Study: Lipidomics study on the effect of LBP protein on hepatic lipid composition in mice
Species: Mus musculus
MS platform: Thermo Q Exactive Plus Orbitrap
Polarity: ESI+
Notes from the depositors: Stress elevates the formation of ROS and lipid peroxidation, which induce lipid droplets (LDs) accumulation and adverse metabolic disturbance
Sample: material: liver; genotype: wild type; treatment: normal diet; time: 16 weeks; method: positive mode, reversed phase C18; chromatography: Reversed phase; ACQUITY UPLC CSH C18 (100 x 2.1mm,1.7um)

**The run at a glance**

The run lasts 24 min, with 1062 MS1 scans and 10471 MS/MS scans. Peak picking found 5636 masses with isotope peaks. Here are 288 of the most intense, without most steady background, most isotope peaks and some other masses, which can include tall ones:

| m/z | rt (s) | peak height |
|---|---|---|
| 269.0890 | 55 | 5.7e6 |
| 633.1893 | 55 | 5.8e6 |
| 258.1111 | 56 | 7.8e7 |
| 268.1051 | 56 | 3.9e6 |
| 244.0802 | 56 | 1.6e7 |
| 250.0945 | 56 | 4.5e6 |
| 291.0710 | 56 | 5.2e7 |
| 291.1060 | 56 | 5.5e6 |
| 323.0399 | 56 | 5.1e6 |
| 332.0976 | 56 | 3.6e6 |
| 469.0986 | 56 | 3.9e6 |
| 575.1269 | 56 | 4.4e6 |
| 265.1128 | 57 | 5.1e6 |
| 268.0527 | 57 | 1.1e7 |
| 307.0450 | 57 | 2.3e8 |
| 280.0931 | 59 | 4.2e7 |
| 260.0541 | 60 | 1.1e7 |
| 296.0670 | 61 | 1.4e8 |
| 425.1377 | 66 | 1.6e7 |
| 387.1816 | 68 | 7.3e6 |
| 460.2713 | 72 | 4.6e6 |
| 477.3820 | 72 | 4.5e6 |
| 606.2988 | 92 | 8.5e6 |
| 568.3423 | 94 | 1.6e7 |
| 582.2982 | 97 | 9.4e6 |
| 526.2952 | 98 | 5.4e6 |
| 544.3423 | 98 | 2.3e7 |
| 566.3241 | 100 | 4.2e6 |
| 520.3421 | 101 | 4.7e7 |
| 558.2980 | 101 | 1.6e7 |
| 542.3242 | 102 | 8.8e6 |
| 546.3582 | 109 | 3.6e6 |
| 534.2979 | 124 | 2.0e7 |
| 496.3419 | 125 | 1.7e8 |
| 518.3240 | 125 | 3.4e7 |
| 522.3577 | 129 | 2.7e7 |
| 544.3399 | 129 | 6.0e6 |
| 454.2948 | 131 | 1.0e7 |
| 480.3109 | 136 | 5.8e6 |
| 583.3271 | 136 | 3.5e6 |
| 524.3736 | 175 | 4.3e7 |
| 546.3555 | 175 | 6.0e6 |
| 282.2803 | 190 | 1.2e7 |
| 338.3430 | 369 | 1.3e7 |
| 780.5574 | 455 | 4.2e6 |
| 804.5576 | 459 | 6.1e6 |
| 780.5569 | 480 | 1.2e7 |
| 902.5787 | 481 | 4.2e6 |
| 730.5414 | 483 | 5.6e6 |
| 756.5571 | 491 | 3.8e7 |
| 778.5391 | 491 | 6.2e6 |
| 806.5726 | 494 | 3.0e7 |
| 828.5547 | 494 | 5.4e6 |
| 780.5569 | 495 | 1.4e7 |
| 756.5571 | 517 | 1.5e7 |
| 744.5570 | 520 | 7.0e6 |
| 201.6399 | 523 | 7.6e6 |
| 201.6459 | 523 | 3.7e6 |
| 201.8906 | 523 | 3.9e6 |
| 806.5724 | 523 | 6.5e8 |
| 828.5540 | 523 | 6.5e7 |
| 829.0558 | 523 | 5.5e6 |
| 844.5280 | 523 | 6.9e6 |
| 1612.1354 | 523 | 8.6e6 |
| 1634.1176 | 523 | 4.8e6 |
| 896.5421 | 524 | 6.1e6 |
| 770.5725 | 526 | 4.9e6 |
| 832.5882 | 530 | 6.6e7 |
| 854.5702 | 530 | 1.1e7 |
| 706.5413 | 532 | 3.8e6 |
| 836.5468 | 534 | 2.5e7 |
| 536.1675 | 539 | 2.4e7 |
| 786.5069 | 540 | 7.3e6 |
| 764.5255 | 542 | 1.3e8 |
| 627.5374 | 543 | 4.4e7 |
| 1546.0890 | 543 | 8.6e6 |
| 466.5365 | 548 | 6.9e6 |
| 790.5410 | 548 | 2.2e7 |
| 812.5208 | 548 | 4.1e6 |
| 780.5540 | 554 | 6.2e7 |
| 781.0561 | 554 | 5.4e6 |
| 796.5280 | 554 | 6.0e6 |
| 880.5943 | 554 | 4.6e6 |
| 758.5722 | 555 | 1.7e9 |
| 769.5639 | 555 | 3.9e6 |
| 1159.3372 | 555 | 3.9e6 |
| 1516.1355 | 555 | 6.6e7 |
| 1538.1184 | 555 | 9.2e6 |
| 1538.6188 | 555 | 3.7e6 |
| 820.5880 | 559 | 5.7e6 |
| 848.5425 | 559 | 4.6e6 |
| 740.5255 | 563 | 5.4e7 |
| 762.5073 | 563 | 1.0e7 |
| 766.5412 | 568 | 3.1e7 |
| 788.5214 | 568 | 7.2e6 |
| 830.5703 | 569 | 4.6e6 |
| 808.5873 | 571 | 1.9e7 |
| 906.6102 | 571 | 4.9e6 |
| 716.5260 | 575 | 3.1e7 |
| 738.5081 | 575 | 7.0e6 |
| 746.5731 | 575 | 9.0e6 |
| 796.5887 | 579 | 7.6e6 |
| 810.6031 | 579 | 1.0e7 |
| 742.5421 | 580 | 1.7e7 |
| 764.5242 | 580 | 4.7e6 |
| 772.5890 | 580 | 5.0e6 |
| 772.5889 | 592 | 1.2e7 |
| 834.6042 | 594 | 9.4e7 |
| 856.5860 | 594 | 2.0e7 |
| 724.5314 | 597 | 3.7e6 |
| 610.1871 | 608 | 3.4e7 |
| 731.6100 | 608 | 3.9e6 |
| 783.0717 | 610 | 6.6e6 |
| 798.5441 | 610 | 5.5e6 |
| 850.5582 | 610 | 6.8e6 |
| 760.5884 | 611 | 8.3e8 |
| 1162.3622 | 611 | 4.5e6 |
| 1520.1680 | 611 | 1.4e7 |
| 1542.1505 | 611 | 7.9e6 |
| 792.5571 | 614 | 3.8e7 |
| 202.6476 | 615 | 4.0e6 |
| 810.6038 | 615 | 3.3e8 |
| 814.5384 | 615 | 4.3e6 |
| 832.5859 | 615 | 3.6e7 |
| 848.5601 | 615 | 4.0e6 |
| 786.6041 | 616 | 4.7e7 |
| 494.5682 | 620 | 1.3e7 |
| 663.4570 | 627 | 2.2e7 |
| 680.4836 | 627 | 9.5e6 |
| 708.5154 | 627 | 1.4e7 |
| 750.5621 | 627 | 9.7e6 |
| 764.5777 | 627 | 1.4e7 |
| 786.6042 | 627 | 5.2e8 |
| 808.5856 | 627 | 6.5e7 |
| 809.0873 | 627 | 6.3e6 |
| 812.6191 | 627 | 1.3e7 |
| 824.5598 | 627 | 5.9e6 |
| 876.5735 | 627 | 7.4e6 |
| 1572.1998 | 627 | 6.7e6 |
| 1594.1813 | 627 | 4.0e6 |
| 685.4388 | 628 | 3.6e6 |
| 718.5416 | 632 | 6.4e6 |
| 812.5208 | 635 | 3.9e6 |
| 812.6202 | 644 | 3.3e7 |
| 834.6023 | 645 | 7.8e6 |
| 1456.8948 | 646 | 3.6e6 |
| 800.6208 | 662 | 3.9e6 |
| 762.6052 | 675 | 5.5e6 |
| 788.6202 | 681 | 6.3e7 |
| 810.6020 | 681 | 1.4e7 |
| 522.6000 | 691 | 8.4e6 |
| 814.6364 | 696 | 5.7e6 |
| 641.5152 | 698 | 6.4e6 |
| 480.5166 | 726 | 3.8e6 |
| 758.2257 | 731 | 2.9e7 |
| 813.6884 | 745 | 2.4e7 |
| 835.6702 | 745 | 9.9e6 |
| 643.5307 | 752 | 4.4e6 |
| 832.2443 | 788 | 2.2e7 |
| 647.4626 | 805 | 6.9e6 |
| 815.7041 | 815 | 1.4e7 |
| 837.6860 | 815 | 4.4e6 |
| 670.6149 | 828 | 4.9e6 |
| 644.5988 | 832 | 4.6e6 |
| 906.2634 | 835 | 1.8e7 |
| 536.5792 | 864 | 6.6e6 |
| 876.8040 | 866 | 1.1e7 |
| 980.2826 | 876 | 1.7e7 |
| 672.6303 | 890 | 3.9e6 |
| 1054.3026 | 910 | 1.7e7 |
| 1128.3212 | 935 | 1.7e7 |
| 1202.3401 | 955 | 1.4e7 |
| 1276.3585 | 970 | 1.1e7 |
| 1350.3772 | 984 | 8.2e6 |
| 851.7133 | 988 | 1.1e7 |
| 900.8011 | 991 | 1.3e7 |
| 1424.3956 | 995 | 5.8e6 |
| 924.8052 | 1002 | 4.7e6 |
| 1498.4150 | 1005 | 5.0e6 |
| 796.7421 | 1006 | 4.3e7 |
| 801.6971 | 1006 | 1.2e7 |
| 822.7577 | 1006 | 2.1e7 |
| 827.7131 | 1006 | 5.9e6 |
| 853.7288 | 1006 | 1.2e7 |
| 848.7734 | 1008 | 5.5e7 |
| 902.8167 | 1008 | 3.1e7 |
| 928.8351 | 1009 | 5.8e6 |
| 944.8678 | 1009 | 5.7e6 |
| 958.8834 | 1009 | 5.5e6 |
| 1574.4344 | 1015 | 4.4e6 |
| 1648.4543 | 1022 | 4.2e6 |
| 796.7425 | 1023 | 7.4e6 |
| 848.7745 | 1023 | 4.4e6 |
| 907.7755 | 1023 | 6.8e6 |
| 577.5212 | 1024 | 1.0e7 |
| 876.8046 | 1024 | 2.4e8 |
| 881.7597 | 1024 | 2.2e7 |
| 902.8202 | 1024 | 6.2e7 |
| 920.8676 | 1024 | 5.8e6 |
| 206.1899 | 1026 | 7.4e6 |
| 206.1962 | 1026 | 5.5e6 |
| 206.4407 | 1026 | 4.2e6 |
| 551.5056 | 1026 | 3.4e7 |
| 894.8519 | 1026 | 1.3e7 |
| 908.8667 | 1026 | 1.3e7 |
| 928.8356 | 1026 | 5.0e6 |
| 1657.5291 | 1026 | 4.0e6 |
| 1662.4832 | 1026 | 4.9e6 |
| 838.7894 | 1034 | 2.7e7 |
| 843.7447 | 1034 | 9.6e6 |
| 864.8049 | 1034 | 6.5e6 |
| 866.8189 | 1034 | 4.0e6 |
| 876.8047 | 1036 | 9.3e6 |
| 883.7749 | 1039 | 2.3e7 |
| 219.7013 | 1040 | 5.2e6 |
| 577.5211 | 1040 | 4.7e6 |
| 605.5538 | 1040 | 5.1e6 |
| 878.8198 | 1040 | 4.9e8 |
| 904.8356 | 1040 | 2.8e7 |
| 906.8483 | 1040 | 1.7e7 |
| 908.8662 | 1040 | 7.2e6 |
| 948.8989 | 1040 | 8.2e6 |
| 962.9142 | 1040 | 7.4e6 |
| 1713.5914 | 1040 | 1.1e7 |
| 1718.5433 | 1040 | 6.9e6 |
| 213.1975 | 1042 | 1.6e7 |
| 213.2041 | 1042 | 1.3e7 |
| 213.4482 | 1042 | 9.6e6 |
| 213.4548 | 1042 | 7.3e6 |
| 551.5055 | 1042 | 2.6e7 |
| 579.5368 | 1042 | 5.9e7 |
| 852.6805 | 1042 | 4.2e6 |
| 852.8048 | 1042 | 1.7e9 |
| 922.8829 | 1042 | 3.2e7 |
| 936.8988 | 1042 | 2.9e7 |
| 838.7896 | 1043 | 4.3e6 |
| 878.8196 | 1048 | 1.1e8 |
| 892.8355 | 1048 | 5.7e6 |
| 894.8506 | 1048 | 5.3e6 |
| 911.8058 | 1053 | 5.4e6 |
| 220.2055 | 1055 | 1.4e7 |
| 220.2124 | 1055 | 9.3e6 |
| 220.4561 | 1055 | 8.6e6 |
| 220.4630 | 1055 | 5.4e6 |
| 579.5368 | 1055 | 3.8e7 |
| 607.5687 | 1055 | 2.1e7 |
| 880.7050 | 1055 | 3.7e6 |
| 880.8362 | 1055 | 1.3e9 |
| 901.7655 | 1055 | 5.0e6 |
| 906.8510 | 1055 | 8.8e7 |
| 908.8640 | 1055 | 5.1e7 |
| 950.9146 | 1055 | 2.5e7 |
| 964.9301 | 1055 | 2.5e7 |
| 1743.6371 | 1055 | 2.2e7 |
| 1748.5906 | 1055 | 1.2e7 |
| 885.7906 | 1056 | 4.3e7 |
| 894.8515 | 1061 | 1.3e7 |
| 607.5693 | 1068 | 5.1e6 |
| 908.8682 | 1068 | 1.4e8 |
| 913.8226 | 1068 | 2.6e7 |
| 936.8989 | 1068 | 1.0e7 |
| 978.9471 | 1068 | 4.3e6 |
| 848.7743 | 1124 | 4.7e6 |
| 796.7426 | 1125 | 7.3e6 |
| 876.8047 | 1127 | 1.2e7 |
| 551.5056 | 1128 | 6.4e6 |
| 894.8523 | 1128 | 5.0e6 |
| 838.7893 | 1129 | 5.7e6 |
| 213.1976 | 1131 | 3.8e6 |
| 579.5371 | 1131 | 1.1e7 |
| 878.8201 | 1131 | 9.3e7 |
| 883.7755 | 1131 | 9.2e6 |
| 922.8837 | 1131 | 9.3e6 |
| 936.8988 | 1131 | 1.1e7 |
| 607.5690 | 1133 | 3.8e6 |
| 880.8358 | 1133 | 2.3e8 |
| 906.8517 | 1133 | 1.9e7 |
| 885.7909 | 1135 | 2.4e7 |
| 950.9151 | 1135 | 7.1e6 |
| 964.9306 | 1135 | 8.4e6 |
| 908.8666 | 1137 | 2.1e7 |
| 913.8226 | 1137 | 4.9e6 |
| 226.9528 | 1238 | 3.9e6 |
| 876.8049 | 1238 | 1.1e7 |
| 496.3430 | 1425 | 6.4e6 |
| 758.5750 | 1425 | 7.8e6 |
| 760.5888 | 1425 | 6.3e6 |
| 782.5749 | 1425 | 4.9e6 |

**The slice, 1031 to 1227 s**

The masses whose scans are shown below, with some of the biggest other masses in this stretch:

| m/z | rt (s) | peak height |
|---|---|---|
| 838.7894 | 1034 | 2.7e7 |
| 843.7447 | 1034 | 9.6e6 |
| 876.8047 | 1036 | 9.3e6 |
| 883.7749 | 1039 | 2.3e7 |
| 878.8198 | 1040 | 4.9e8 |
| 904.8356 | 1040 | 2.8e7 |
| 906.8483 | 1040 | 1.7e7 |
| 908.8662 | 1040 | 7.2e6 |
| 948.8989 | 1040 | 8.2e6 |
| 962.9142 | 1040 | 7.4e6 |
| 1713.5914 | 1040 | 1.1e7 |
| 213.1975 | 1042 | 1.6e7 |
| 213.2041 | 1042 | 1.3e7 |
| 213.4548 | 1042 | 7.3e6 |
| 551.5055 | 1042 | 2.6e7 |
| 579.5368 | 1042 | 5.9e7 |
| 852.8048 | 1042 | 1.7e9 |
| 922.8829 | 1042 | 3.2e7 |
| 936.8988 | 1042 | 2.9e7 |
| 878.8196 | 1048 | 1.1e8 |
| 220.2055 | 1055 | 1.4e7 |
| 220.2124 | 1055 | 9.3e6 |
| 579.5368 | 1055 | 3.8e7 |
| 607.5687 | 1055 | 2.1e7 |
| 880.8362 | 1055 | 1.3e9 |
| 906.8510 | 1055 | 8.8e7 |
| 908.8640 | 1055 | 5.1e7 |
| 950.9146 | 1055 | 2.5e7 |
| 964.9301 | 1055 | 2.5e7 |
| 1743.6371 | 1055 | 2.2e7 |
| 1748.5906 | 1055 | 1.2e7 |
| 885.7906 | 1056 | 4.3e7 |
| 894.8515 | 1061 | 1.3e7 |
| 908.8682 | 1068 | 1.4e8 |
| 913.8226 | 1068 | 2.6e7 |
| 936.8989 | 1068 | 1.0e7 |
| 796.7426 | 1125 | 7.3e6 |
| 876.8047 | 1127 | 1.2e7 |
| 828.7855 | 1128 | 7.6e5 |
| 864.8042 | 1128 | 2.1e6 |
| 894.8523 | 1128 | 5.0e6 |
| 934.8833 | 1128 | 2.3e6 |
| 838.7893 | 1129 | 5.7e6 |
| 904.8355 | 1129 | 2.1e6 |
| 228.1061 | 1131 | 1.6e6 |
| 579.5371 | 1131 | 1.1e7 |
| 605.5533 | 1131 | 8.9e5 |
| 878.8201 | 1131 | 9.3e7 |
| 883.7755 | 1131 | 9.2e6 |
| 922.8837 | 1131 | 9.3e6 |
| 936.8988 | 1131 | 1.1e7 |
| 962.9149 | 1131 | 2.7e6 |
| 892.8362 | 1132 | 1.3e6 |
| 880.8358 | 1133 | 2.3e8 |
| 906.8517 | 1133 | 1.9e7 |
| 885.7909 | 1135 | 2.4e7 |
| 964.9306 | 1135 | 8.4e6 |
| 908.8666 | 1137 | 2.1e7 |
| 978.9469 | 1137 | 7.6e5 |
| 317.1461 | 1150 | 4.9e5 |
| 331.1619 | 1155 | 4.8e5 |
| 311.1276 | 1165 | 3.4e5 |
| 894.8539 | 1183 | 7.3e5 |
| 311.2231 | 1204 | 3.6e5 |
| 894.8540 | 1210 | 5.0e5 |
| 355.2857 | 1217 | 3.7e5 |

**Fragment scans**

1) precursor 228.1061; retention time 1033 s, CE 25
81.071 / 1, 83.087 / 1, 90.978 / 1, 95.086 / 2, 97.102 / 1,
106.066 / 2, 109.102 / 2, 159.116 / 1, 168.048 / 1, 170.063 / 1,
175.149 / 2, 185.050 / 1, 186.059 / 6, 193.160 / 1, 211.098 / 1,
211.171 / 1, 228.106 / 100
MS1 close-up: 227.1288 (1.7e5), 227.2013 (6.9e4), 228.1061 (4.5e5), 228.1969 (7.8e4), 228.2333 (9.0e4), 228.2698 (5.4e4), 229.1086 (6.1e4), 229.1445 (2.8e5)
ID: Losses from the precursor: C3H6 to 186.059. Low-mass fragments fit 109.102 C8H13+, 106.066 C7H8N+, 97.102 C7H13+, 95.086 C7H11+, 83.087 C6H11+, 81.071 C6H9+. No formula scored well. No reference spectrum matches.

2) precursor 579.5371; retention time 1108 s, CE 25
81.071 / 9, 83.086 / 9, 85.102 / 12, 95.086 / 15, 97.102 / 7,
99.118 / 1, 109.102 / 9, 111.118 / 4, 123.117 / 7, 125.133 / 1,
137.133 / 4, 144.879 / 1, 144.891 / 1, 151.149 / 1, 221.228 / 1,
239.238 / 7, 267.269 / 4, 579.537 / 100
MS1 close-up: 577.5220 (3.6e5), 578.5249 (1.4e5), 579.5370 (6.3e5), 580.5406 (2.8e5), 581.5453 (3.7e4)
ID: Composition C37H71O4+; not identified further. Confidence 0.99. Class: Glycerolipids.
Peak formulas, by exact mass:
  81.071: C6H9+
  83.086: C6H11+
  85.102: C6H13+
  95.086: C7H11+
  97.102: C7H13+
  99.118: C7H15+
  109.102: C8H13+
  111.118: C8H15+
  123.117: C9H15+
  125.133: C9H17+
  137.133: C10H17+
  151.149: C11H19+
  221.228: C16H29+
  239.238: C16H31O+
  579.537: C37H71O4+ (precursor)

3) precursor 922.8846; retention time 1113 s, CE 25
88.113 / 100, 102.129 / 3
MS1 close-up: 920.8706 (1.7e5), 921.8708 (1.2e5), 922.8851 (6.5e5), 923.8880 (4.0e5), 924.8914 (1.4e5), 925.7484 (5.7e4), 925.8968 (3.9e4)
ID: Composition C58H116NO6+; not identified further. Confidence 0.97. Class: Glycerolipids.

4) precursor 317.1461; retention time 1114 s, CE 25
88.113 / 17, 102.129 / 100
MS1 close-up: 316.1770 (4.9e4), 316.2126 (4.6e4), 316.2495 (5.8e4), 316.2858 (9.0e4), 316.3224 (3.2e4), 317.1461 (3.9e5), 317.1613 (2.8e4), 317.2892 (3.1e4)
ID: Low-mass fragments fit 102.129 C6H16N+, 88.113 C5H14N+. Ranked ion formulas (unconfirmed): C21H18FN2+, score 0.25. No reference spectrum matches.

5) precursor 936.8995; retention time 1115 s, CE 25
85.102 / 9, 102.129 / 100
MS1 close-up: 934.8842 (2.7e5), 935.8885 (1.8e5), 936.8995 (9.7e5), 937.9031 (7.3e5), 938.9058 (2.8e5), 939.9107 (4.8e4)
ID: Composition C59H118NO6+; not identified further. Confidence 0.99. Class: Glycerolipids.
Peak formulas, by exact mass:
  85.102: C6H13+

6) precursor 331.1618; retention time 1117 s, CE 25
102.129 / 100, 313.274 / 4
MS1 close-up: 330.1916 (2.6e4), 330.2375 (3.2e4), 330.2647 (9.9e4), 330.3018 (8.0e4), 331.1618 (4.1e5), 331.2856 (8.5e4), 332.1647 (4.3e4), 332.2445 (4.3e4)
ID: Low-mass fragments fit 102.129 C6H16N+. Ranked ion formulas (unconfirmed): C22H20FN2+, score 0.26. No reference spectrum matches.

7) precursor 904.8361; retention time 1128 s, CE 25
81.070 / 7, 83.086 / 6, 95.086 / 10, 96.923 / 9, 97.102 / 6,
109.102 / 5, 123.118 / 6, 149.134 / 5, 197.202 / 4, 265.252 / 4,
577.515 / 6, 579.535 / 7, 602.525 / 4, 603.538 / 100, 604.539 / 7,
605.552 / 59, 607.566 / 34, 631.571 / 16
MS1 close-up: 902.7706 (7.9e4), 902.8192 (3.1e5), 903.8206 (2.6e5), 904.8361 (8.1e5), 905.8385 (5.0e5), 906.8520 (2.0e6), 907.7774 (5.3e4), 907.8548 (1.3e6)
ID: [M+NH4]+ of TG 54:2, C57H106O6 (rule-based lipid annotation).
Peak formulas, by exact mass:
  81.070: C6H9+
  83.086: C6H11+
  95.086: C7H11+
  97.102: C7H13+
  109.102: C8H13+
  123.118: C9H15+
  149.134: C11H17+
  603.538: C39H71O4+
  631.571: C41H75O4+

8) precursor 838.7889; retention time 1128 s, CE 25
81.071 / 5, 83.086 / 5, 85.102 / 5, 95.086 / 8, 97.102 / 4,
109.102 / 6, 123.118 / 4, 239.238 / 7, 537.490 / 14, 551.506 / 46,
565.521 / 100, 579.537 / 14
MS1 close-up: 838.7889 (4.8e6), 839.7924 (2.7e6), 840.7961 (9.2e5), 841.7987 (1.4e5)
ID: triacylglycerol; TG 49:0; C52H100O6; [M+NH4]+.
Peak formulas, by exact mass:
  81.071: C6H9+
  83.086: C6H11+
  85.102: C6H13+
  95.086: C7H11+
  97.102: C7H13+
  109.102: C8H13+

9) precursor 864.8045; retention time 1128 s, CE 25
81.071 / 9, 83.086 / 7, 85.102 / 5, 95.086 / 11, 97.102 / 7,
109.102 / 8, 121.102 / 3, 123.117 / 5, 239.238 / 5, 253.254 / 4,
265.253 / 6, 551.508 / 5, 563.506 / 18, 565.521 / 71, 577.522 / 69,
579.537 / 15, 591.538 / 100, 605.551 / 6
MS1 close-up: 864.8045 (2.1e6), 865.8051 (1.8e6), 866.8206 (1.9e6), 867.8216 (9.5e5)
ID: Level 3: TG 51:1 | C54H102O6 | [M+NH4]+. Sum composition; the individual chains are not resolved.
Peak formulas, by exact mass:
  81.071: C6H9+
  83.086: C6H11+
  85.102: C6H13+
  95.086: C7H11+
  97.102: C7H13+
  109.102: C8H13+
  123.117: C9H15+
  239.238: C16H31O+
  551.508: C35H67O4+
  591.538: C38H71O4+

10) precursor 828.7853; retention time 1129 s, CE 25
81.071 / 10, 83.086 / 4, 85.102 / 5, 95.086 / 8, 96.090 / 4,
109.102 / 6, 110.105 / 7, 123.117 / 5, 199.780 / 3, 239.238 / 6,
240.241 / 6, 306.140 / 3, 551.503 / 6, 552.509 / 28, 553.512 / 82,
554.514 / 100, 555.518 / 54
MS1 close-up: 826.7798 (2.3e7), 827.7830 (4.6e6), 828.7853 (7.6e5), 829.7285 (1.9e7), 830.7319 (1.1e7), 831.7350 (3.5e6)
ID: Low-mass fragments fit 109.102 C8H13+, 95.086 C7H11+, 85.102 C6H13+, 81.071 C6H9+. No formula scored well. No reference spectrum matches.

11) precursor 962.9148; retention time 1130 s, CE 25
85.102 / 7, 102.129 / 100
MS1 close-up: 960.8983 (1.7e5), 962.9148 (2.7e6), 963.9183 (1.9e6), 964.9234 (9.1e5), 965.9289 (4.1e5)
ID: Composition C61H120NO6+; not identified further. Confidence 0.99. Class: Glycerolipids.
Peak formulas, by exact mass:
  85.102: C6H13+

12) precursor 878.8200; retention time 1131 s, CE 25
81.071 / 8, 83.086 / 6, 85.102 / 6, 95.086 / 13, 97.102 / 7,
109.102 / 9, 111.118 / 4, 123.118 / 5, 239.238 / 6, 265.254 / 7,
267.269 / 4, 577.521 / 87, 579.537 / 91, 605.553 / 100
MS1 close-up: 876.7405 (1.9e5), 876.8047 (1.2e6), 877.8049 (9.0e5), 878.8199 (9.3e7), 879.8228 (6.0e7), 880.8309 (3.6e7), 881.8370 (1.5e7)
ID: Level 3: TG 52:1 | C55H104O6 | [M+NH4]+.
Peak formulas, by exact mass:
  81.071: C6H9+
  83.086: C6H11+
  85.102: C6H13+
  95.086: C7H11+
  97.102: C7H13+
  109.102: C8H13+
  123.118: C9H15+
  239.238: C16H31O+

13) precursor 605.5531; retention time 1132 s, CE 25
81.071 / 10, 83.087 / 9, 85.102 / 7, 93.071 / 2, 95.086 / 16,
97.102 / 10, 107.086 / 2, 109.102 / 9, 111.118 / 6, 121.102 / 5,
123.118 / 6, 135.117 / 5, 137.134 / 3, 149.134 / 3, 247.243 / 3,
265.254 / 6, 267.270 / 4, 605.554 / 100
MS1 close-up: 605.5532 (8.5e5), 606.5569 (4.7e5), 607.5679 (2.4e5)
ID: Composition C39H73O4+; not identified further. Confidence 1.00. Class: Glycerolipids.
Peak formulas, by exact mass:
  81.071: C6H9+
  83.087: C6H11+
  85.102: C6H13+
  93.071: C7H9+
  95.086: C7H11+
  97.102: C7H13+
  107.086: C8H11+
  109.102: C8H13+
  111.118: C8H15+
  121.102: C9H13+
  123.118: C9H15+
  135.117: C10H15+
  137.134: C10H17+
  149.134: C11H17+
  247.243: C18H31+
  265.254: C18H33O+
  267.270: C18H35O+
  605.554: C39H73O4+ (precursor)

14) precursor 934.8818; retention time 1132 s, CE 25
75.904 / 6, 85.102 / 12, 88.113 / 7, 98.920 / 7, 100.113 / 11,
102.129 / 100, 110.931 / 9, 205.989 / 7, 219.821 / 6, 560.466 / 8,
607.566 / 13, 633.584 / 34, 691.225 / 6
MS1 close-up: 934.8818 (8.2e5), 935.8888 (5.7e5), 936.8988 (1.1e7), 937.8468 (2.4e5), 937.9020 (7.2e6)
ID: Composition C59H116NO6+; not identified further. Confidence 0.98.
Peak formulas, by exact mass:
  85.102: C6H13+

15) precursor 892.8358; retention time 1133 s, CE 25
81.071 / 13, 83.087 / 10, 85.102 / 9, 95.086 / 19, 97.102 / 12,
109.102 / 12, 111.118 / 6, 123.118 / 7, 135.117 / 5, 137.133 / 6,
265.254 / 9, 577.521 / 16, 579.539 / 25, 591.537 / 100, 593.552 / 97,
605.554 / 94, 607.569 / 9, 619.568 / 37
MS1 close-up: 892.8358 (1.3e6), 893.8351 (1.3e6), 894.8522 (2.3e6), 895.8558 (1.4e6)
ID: [M+NH4]+ of TG 53:1, C56H106O6 (rule-based lipid annotation).
Peak formulas, by exact mass:
  81.071: C6H9+
  83.087: C6H11+
  85.102: C6H13+
  95.086: C7H11+
  97.102: C7H13+
  109.102: C8H13+
  111.118: C8H15+
  123.118: C9H15+
  135.117: C10H15+
  137.133: C10H17+
  579.539: C37H71O4+
  605.554: C39H73O4+

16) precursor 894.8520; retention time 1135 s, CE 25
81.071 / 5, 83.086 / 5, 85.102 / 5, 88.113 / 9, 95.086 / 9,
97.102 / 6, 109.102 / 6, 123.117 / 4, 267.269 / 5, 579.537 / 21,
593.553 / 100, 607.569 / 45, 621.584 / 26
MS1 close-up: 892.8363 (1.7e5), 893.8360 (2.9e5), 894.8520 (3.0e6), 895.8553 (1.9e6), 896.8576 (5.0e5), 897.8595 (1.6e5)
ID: Lipid: TG 53:0 (C56H108O6, [M+NH4]+). Only the total of carbons and double bonds is known.
Peak formulas, by exact mass:
  81.071: C6H9+
  83.086: C6H11+
  85.102: C6H13+
  88.113: C5H14N+
  95.086: C7H11+
  97.102: C7H13+
  109.102: C8H13+
  579.537: C37H71O4+

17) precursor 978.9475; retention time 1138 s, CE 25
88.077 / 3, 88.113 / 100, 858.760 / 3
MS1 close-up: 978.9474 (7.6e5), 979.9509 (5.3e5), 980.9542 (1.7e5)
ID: Composition C62H124NO6+; not identified further. Confidence 0.96. Class: Glycerolipids.

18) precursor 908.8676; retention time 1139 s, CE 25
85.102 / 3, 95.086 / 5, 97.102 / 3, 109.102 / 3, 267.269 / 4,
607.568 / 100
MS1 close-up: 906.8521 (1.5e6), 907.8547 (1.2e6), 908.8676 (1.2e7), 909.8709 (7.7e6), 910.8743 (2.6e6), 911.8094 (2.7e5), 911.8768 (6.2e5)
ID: [M+NH4]+ of TG 54:0, C57H110O6 (rule-based lipid annotation).
Peak formulas, by exact mass:
  95.086: C7H11+

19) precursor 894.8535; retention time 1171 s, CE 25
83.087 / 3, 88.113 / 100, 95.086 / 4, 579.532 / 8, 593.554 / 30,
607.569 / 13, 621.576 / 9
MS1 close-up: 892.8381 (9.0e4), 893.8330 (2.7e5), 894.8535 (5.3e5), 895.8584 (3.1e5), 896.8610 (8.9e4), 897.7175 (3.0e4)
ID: Composition C56H112NO6+; not identified further. Confidence 0.99.
Peak formulas, by exact mass:
  593.554: C38H73O4+

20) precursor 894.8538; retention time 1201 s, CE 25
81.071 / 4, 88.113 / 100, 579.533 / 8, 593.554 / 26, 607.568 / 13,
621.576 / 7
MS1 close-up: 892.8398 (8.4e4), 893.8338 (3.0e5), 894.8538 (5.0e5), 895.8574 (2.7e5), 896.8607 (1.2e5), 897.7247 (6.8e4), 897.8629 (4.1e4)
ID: Composition C56H112NO6+; not identified further. Confidence 0.99. Class: Glycerolipids.
Peak formulas, by exact mass:
  593.554: C38H73O4+

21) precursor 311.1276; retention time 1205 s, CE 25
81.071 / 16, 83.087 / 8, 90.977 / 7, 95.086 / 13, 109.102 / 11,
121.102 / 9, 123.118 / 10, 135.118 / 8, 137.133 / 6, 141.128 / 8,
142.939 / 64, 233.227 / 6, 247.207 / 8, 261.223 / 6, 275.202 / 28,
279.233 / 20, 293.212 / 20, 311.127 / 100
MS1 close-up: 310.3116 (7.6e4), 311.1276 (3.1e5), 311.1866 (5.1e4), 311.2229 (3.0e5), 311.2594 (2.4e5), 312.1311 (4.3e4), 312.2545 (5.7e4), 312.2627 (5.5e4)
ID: Low-mass fragments fit 141.128 C9H17O+, 137.133 C10H17+, 135.118 C10H15+, 123.118 C9H15+, 121.102 C9H13+, 109.102 C8H13+, 95.086 C7H11+, 83.087 C6H11+, 81.071 C6H9+. No formula scored well. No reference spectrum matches. The spectrum may be mixed.

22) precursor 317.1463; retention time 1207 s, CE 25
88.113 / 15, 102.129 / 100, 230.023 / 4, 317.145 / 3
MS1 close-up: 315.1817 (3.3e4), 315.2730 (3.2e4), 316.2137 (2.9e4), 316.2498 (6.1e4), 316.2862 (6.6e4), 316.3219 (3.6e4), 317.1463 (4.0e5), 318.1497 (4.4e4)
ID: Low-mass fragments fit 102.129 C6H16N+, 88.113 C5H14N+. No formula scored well. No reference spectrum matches.

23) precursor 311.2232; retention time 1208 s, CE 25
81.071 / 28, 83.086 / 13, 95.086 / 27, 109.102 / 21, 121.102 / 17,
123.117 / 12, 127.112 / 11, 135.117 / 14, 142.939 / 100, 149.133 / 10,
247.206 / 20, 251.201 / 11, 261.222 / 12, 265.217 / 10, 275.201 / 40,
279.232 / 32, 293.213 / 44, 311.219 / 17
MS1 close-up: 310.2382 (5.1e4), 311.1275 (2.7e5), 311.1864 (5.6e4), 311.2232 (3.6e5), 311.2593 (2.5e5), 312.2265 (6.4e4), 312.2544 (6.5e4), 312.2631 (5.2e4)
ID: Composition C18H31O4+; not identified further. The spectrum may be mixed.

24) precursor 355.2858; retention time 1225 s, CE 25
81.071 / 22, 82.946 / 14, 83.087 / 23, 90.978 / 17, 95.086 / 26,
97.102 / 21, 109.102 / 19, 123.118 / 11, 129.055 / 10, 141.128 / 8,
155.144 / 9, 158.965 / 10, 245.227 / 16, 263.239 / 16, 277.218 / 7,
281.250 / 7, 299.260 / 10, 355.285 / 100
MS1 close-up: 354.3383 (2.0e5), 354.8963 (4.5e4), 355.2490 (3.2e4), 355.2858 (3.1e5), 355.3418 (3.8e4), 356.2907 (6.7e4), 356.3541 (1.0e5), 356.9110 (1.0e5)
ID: Ranked ion formulas (unconfirmed): C21H39O4+, score 0.83. The first would be C21H38O4 as [M+H]+. Under C21H39O4+: assigned ions: 299.260 C18H35O3+, 281.250 C18H33O2+, 277.218 C18H29O2+, 263.239 C18H31O+, 155.144 C10H19O+, 141.128 C9H17O+, 129.055 C6H9O3+, 123.118 C9H15+, 109.102 C8H13+, 97.102 C7H13+, 95.086 C7H11+, 83.087 C6H11+, 81.071 C6H9+. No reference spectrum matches. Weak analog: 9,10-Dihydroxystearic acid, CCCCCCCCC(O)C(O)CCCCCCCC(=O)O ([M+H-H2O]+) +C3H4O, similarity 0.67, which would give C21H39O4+.

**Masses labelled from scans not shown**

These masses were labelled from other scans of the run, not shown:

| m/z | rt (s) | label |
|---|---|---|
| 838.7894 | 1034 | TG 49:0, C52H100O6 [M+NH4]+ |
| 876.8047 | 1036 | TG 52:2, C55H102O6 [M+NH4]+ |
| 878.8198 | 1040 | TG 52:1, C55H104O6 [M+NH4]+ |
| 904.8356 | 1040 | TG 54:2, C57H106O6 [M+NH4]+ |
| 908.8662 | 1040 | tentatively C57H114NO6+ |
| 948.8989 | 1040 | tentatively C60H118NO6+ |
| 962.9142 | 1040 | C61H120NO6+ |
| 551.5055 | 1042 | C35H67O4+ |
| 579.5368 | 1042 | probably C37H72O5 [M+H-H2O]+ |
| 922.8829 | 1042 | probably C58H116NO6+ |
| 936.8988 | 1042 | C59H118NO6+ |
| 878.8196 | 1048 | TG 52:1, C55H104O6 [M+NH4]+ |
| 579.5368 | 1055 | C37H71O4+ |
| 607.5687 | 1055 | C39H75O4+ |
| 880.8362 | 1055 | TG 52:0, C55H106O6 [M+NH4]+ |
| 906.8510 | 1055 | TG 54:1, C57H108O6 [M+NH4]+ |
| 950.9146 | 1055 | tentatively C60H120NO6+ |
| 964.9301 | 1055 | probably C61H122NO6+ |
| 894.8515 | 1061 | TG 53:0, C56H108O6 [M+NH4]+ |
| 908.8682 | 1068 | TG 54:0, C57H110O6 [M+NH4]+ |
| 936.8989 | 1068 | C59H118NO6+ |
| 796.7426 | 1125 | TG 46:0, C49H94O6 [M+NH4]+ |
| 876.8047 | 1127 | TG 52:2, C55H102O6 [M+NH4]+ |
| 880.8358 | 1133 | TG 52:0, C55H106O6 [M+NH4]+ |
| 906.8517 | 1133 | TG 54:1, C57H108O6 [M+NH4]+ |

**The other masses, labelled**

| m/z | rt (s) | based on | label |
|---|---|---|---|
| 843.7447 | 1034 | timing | probably [M+Na]+ of the molecule that gives 838.7894 (TG 49:0) |
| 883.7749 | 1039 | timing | probably [M+Na]+ of the molecule that gives 878.8198 (TG 52:1) |
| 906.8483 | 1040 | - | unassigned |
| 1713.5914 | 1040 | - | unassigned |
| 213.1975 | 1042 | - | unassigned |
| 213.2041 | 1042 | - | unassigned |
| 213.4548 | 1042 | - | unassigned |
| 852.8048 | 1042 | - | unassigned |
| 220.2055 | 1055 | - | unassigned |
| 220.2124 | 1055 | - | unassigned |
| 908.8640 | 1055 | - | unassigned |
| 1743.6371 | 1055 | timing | probably [2M+NH4]+ of the molecule that gives 880.8362 (TG 52:0) |
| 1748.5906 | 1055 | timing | probably [2M+Na]+ of the molecule that gives 880.8362 (TG 52:0) |
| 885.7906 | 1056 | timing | probably [M+Na]+ of the molecule that gives 880.8362 (TG 52:0) |
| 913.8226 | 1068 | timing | probably [M+Na]+ of the molecule that gives 908.8682 (TG 54:0) |
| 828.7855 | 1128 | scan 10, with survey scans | probably an isotope peak of 824.7738 |
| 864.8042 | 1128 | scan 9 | TG 51:1, C54H102O6 [M+NH4]+ |
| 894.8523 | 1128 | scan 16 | TG 53:0, C56H108O6 [M+NH4]+ |
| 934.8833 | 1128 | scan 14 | C59H116NO6+ |
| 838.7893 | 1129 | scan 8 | TG 49:0, C52H100O6 [M+NH4]+ |
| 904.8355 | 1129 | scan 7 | TG 54:2, C57H106O6 [M+NH4]+ |
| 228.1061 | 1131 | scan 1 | unassigned |
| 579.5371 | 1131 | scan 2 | C37H71O4+ |
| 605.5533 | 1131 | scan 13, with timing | C39H73O4+, probably an in-source fragment of the molecule that gives 892.8362 (TG 53:1) |
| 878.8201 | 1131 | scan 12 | TG 52:1, C55H104O6 [M+NH4]+ |
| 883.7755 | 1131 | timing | probably [M+Na]+ of the molecule that gives 878.8201 (TG 52:1) |
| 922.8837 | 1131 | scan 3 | C58H116NO6+ |
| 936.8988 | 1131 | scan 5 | C59H118NO6+ |
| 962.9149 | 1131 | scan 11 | C61H120NO6+ |
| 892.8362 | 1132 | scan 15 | TG 53:1, C56H106O6 [M+NH4]+ |
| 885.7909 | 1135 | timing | probably [M+Na]+ of the molecule that gives 880.8358 (TG 52:0) |
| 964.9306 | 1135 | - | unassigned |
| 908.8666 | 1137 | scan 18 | TG 54:0, C57H110O6 [M+NH4]+ |
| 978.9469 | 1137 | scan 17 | C62H124NO6+ |
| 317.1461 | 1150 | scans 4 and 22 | unassigned |
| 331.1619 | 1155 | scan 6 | unassigned |
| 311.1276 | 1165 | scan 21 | unassigned |
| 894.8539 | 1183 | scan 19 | C56H112NO6+ |
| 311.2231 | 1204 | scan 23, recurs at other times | probably C18H31O4+ (the spectrum may be mixed) (perhaps background, or a peak's tail) |
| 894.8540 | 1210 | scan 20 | C56H112NO6+ |
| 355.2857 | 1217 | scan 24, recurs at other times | unassigned (perhaps background, or a peak's tail) |

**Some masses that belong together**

- At 1034 s, 2 masses probably come from one molecule, TG 49:0 (C52H100O6): 838.7894 [M+NH4]+ and 843.7447 [M+Na]+.
- At 1040 s, 2 masses probably come from one molecule, TG 52:1 (C55H104O6): 878.8198 [M+NH4]+ and 883.7749 [M+Na]+.
- At 1055 s, 4 masses probably come from one molecule, TG 52:0 (C55H106O6): 880.8362 [M+NH4]+, 885.7906 [M+Na]+, 1748.5906 [2M+Na]+ and 1743.6371 [2M+NH4]+.
- At 1068 s, 2 masses probably come from one molecule, TG 54:0 (C57H110O6): 908.8682 [M+NH4]+ and 913.8226 [M+Na]+.
- At 1131 s, 2 masses probably come from one molecule, TG 52:1 (C55H104O6): 878.8201 [M+NH4]+ and 883.7755 [M+Na]+.
- At 1132 s, 2 masses probably come from one molecule, TG 53:1 (C56H106O6): 892.8362 [M+NH4]+ and 605.5533 fragment.
- At 1133 s, 2 masses probably come from one molecule, TG 52:0 (C55H106O6): 880.8358 [M+NH4]+ and 885.7909 [M+Na]+.